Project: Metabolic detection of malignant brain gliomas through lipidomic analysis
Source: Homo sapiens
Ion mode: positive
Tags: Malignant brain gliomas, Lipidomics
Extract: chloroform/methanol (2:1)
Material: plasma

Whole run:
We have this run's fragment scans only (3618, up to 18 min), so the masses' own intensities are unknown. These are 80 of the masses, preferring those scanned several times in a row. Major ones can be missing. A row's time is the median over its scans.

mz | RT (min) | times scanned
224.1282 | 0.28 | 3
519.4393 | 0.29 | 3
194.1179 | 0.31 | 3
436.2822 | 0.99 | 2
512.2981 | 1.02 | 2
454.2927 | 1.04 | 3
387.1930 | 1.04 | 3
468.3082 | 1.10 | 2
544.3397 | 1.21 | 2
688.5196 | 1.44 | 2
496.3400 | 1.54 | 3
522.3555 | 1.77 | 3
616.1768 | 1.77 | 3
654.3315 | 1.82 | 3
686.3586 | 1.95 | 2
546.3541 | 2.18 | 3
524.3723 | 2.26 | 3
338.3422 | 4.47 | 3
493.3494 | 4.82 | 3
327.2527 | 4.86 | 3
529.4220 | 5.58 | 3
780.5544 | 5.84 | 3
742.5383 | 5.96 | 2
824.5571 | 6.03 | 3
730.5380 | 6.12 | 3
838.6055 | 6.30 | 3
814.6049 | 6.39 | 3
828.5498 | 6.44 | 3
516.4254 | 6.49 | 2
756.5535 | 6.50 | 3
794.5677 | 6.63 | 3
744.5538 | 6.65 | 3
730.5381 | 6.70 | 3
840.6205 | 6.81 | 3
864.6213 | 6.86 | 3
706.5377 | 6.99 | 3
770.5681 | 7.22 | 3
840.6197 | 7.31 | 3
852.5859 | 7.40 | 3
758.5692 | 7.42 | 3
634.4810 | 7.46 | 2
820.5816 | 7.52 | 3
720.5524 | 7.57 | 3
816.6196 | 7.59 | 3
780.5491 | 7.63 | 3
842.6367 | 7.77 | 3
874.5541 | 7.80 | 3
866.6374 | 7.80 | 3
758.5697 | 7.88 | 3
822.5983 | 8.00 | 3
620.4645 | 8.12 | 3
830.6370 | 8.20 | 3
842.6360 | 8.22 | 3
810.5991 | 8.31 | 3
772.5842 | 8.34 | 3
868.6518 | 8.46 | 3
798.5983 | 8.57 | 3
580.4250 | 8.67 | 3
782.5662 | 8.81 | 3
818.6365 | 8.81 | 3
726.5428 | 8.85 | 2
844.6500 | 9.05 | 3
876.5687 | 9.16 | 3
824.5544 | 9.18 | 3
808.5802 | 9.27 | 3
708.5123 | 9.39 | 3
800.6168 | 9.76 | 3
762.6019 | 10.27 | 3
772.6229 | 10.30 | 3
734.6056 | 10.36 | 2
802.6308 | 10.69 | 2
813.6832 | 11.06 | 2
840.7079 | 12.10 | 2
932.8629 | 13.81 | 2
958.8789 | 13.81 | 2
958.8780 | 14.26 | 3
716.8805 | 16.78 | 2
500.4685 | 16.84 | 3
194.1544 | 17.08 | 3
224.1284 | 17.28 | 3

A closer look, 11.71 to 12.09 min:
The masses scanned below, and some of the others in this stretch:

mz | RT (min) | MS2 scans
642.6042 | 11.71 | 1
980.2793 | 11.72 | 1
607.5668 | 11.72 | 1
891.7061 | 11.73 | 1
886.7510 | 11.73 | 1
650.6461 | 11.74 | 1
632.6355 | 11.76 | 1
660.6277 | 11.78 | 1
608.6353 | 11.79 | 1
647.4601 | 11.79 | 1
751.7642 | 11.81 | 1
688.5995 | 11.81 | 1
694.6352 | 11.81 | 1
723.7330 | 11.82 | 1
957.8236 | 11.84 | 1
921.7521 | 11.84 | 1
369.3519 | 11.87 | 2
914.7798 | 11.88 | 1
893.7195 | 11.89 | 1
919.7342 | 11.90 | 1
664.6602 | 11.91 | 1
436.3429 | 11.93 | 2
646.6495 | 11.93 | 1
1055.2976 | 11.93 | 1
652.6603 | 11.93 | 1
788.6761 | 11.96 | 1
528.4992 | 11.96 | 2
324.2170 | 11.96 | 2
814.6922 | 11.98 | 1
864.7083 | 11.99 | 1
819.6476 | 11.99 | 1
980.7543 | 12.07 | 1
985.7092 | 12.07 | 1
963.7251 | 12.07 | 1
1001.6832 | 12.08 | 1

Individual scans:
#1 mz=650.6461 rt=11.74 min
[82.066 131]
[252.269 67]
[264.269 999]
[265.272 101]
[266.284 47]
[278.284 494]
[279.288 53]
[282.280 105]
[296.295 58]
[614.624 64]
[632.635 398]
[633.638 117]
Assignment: Level 3: Cer 42:1;O2 | C42H83NO3 | [M+H]+.
Fragment ions: 82.066 = C5H8N+ | 252.269 = C17H34N+ | 264.269 = C18H34N+ | 278.284 = C19H36N+ | 282.280 = C18H36NO+ | 296.295 = C19H38NO+ | 614.624 = C42H80NO+ | 632.635 = C42H82NO2+

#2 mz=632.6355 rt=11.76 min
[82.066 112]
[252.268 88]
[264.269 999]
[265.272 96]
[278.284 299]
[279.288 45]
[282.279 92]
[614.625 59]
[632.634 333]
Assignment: Comes out with scan 1, and together they fit one molecule, C42H83NO3, as [M+H]+ there and [M+H-H2O]+ here. The ion is then C42H82NO2+.

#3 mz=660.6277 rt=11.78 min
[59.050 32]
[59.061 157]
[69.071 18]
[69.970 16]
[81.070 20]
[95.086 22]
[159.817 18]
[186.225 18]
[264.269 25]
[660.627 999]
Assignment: Ion formula C41H83NNaO3+; adduct and structure open. This ion alone may not settle the call.

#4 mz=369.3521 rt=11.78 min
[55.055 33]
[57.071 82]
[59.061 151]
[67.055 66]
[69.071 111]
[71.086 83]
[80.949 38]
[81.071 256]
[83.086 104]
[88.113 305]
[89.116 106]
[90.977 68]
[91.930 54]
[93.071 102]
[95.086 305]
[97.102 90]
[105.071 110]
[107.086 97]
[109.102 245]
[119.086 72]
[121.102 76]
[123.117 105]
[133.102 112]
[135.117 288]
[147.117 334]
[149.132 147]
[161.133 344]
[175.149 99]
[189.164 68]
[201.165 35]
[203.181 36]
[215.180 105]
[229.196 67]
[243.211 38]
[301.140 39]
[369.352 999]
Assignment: Best ion formula, uncertain: C27H45+. (p = 0.78). Likely class: Steroids and steroid derivatives. Possibly formed in the source.
Fragment ions: 55.055 = C4H7+ | 57.071 = C4H9+ | 67.055 = C5H7+ | 69.071 = C5H9+ | 71.086 = C5H11+ | 81.071 = C6H9+ | 83.086 = C6H11+ | 93.071 = C7H9+ | 95.086 = C7H11+ | 97.102 = C7H13+ | 105.071 = C8H9+ | 107.086 = C8H11+ | 109.102 = C8H13+ | 119.086 = C9H11+ | 121.102 = C9H13+ | 123.117 = C9H15+ | 133.102 = C10H13+ | 135.117 = C10H15+ | 147.117 = C11H15+ | 149.132 = C11H17+ | 161.133 = C12H17+ | 175.149 = C13H19+ | 189.164 = C14H21+ | 201.165 = C15H21+ | 203.181 = C15H23+ | 215.180 = C16H23+ | 229.196 = C17H25+ | 243.211 = C18H27+ | 369.352 = C27H45+ precursor

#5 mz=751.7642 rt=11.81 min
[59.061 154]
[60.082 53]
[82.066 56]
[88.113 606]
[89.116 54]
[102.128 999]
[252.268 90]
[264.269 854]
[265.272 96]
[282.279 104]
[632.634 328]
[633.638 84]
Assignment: Likely formula C48H95NO3 ([M+NH4]+, ion C48H99N2O3+). A better scan would help confirm this. (p = 0.73).
Fragment ions: 59.061 = C2H7N2+ | 60.082 = C3H10N+ | 82.066 = C5H8N+ | 88.113 = C5H14N+ | 102.128 = C6H16N+ | 282.279 = C18H36NO+

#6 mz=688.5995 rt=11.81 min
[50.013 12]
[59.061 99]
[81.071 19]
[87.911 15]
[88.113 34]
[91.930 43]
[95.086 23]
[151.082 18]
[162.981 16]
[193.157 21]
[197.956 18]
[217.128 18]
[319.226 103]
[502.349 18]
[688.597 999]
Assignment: Elutes with scan 1, and the two masses fit one molecule, C42H83NO3, as [M+H]+ there and [M+K]+ here. From this scan alone: Small ions: 95.086 C7H11+, 88.113 C5H14N+, 81.071 C6H9+, 59.061 C2H7N2+.

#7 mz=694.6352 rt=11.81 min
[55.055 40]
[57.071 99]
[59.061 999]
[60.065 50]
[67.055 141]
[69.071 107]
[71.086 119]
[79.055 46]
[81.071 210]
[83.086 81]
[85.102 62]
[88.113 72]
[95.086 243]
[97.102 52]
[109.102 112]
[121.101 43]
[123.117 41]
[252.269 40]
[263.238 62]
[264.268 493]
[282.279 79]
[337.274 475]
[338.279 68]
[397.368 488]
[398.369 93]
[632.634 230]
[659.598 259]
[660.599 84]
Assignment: The fragments point to diacylglycerol: DG 18:2_22:0, C43H80O5, [M+NH4]+.
Fragment ions: 55.055 = C4H7+ | 57.071 = C4H9+ | 67.055 = C5H7+ | 69.071 = C5H9+ | 71.086 = C5H11+ | 79.055 = C6H7+ | 81.071 = C6H9+ | 83.086 = C6H11+ | 85.102 = C6H13+ | 88.113 = C5H14N+ | 95.086 = C7H11+ | 97.102 = C7H13+ | 109.102 = C8H13+ | 121.101 = C9H13+ | 123.117 = C9H15+ | 252.269 = C17H34N+ | 263.238 = C18H31O+ | 337.274 = C21H37O3+ | 397.368 = C25H49O3+ | 659.598 = C43H79O4+

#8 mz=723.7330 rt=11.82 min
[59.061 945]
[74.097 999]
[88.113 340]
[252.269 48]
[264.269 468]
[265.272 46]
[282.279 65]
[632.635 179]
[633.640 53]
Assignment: Probably Cer 46:1;O2, C46H91NO3, as [M+NH4]+. (p = 0.80).
Fragment ions: 59.061 = C2H7N2+ | 74.097 = C4H12N+ | 88.113 = C5H14N+ | 252.269 = C17H34N+ | 282.279 = C18H36NO+

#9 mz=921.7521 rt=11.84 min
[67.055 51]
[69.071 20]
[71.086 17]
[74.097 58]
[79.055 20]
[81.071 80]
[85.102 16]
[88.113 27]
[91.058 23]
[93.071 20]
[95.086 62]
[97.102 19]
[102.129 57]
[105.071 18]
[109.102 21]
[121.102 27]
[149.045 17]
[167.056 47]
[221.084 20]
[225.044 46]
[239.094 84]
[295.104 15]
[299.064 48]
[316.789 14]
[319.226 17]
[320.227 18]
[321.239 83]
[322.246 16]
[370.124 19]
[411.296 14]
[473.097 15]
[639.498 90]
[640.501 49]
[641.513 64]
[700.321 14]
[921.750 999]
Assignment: Small ions: 121.102 C9H13+, 109.102 C8H13+, 105.071 C8H9+, 102.129 C6H16N+, 97.102 C7H13+, 95.086 C7H11+, 93.071 C7H9+, 88.113 C5H14N+, 85.102 C6H13+, 81.071 C6H9+, 79.055 C6H7+, 74.097 C4H12N+, 71.086 C5H11+, 69.071 C5H9+, 67.055 C5H7+.

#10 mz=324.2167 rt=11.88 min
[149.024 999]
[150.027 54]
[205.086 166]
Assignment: [M+NH4]+ of C18H26O4; a weak lead is 2-O-(3-methylbutyl) 1-O-pentyl benzene-1,2-dicarboxylate, CCCCCOC(=O)c1ccccc1C(=O)OCCC(C)C or something close to it. (p = 0.51). Likely class: Benzene and substituted derivatives.
Fragment ions: 149.024 = C8H5O3+

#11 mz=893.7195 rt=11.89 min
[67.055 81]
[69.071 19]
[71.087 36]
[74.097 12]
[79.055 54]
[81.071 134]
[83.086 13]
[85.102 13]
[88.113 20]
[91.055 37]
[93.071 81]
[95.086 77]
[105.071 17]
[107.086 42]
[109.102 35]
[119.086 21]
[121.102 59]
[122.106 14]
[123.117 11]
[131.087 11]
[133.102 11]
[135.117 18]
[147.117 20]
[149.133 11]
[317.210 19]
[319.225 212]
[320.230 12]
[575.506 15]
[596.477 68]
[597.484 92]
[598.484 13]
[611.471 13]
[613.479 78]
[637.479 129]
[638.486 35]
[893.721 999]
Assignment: Best ion formula, uncertain: C55H98NaO7+.
Fragment ions: 67.055 = C5H7+ | 69.071 = C5H9+ | 71.087 = C5H11+ | 79.055 = C6H7+ | 81.071 = C6H9+ | 83.086 = C6H11+ | 85.102 = C6H13+ | 91.055 = C7H7+ | 93.071 = C7H9+ | 95.086 = C7H11+ | 105.071 = C8H9+ | 107.086 = C8H11+ | 109.102 = C8H13+ | 119.086 = C9H11+ | 121.102 = C9H13+ | 123.117 = C9H15+ | 131.087 = C10H11+ | 133.102 = C10H13+ | 135.117 = C10H15+ | 147.117 = C11H15+ | 149.133 = C11H17+ | 317.210 = C18H30NaO3+ | 319.225 = C18H32NaO3+ | 611.471 = C39H63O5+ | 893.721 = C55H98NaO7+ precursor

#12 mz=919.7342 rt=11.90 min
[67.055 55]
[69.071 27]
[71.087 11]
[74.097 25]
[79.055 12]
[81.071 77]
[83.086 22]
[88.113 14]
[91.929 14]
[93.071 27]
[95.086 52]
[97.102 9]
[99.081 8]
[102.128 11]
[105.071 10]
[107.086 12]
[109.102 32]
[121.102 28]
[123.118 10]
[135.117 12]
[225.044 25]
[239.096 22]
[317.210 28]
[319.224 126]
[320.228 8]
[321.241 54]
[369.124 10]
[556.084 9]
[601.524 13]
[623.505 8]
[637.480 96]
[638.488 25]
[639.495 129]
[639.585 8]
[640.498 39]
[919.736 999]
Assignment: Ion formula C57H100NaO7+; adduct and structure open.

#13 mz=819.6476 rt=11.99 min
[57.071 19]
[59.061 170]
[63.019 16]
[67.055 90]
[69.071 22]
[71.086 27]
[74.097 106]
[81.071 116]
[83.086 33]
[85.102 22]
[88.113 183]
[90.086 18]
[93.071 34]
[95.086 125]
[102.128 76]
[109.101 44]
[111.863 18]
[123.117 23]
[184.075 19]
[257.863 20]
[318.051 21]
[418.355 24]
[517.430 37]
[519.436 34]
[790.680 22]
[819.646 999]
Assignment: Small ions: 123.117 C9H15+, 109.101 C8H13+, 102.128 C6H16N+, 95.086 C7H11+, 93.071 C7H9+, 88.113 C5H14N+, 85.102 C6H13+, 83.086 C6H11+, 81.071 C6H9+, 74.097 C4H12N+, 71.086 C5H11+, 69.071 C5H9+, 67.055 C5H7+, 59.061 C2H7N2+, 57.071 C4H9+.

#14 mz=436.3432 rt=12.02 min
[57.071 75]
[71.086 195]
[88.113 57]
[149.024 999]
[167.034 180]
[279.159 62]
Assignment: Likely formula C26H42O4 ([M+NH4]+, ion C26H46NO4+). (p = 0.92). Likely class: Benzene and substituted derivatives.
Chance of each structure for C26H42O4 [M+NH4]+: Dinonyl phthalate, CCCCCCCCCOC(=O)c1ccccc1C(=O)OCCCCCCCCC: 0.11 | Octyl decyl phthalate, CCCCCCCCCCOC(=O)c1ccccc1C(=O)OCCCCCCCC: 0.05 | 1-O-heptyl 2-O-undecyl benzene-1,2-dicarboxylate, CCCCCCCCCCCOC(=O)c1ccccc1C(=O)OCCCCCCC: 0.04 | bis(2-ethylheptyl) benzene-1,2-dicarboxylate, CCCCCC(CC)COC(=O)c1ccccc1C(=O)OCC(CC)CCCCC: 0.03 | none of these: 0.77
Fragment ions: 57.071 = C4H9+ | 71.086 = C5H11+ | 149.024 = C8H5O3+ | 167.034 = C8H7O4+

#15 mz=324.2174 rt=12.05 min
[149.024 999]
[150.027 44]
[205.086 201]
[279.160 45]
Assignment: [M+NH4]+ of C18H26O4; a weak lead is 2-O-(3-methylbutyl) 1-O-pentyl benzene-1,2-dicarboxylate, CCCCCOC(=O)c1ccccc1C(=O)OCCC(C)C or something close to it. (p = 0.51). Likely class: Benzene and substituted derivatives.
Fragment ions: 149.024 = C8H5O3+ | 279.160 = C16H23O4+

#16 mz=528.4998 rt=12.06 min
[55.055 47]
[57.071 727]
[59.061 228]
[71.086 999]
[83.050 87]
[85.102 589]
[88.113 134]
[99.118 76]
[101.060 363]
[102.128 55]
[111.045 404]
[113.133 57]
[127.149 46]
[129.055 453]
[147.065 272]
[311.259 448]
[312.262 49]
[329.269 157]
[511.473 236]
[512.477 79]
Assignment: Likely formula C32H62O4 ([M+NH4]+, ion C32H66NO4+). (p = 0.89). Likely class: Fatty Acyls.
Chance of each structure for C32H62O4 [M+NH4]+: bis(11-methyldodecyl) hexanedioate, CC(C)CCCCCCCCCCOC(=O)CCCCC(=O)OCCCCCCCCCCC(C)C: 0.16 | ditridecyl hexanedioate, CCCCCCCCCCCCCOC(=O)CCCCC(=O)OCCCCCCCCCCCCC: 0.12 | none of these: 0.72
Fragment ions: 55.055 = C4H7+ | 57.071 = C4H9+ | 71.086 = C5H11+ | 83.050 = C5H7O+ | 85.102 = C6H13+ | 99.118 = C7H15+ | 101.060 = C5H9O2+ | 111.045 = C6H7O2+ | 113.133 = C8H17+ | 127.149 = C9H19+ | 129.055 = C6H9O3+ | 147.065 = C6H11O4+ | 329.269 = C19H37O4+ | 511.473 = C32H63O4+

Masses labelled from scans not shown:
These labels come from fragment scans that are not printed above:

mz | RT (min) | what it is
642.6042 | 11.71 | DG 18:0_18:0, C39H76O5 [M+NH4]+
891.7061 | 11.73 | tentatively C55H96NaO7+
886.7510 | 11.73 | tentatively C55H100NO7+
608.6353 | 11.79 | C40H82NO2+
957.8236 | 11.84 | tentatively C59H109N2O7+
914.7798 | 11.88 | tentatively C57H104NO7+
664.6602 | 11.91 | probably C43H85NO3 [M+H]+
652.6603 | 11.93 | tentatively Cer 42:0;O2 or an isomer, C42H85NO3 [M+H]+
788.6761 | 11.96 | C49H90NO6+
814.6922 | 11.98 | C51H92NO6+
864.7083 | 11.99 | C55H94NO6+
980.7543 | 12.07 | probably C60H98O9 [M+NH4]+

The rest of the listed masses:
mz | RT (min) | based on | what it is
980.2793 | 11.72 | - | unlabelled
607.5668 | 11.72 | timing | probably [M+H-H2O]+ of the molecule that gives 642.6042 (DG 18:0_18:0)
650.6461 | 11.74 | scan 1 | Cer 42:1;O2, C42H83NO3 [M+H]+
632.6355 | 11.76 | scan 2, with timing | probably [M+H-H2O]+ of the molecule that gives 650.6461 (Cer 42:1;O2)
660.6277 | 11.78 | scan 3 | probably C41H83NNaO3+
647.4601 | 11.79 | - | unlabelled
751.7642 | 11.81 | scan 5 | probably C48H95NO3 [M+NH4]+
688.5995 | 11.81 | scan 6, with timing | probably [M+K]+ of the molecule that gives 650.6461 (Cer 42:1;O2)
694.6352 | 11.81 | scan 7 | DG 18:2_22:0, C43H80O5 [M+NH4]+
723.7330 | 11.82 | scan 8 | likely Cer 46:1;O2, C46H91NO3 [M+NH4]+
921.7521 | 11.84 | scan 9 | unlabelled
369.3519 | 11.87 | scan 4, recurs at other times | tentatively C27H45+ (perhaps background, or a peak's tail)
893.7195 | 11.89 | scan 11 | tentatively C55H98NaO7+
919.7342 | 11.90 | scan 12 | probably C57H100NaO7+
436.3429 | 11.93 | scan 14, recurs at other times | probably C26H42O4 [M+NH4]+ (perhaps background, or a peak's tail)
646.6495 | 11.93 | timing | probably [M+H-H2O]+ of the molecule that gives 664.6602 (C43H85NO3)
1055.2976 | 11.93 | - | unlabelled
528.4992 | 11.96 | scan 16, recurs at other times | probably C32H62O4 [M+NH4]+ (perhaps background, or a peak's tail)
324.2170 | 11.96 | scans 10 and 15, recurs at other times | tentatively 2-O-(3-methylbutyl) 1-O-pentyl benzene-1,2-dicarboxylate or an isomer, C18H26O4 [M+NH4]+, usually a lab contaminant (perhaps background, or a peak's tail)
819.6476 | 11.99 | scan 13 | unlabelled
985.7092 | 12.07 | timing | probably [M+Na]+ of the molecule that gives 980.7543 (C60H98O9)
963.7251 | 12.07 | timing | probably [M+H]+ of the molecule that gives 980.7543 (C60H98O9)
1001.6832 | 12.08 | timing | probably [M+K]+ of the molecule that gives 980.7543 (C60H98O9)

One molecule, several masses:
- At 11.71 min, 2 masses probably come from one molecule, DG 18:0_18:0 (C39H76O5): 642.6042 [M+NH4]+ and 607.5668 [M+H-H2O]+.
- At 11.74 min, 3 masses probably come from one molecule, Cer 42:1;O2 (C42H83NO3): 650.6461 [M+H]+, 688.5995 [M+K]+ and 632.6355 [M+H-H2O]+.
- At 11.91 min, 2 masses probably come from one molecule, C43H85NO3: 664.6602 [M+H]+ and 646.6495 [M+H-H2O]+.
- At 12.07 min, 4 masses probably come from one molecule, C60H98O9: 980.7543 [M+NH4]+, 963.7251 [M+H]+, 985.7092 [M+Na]+ and 1001.6832 [M+K]+.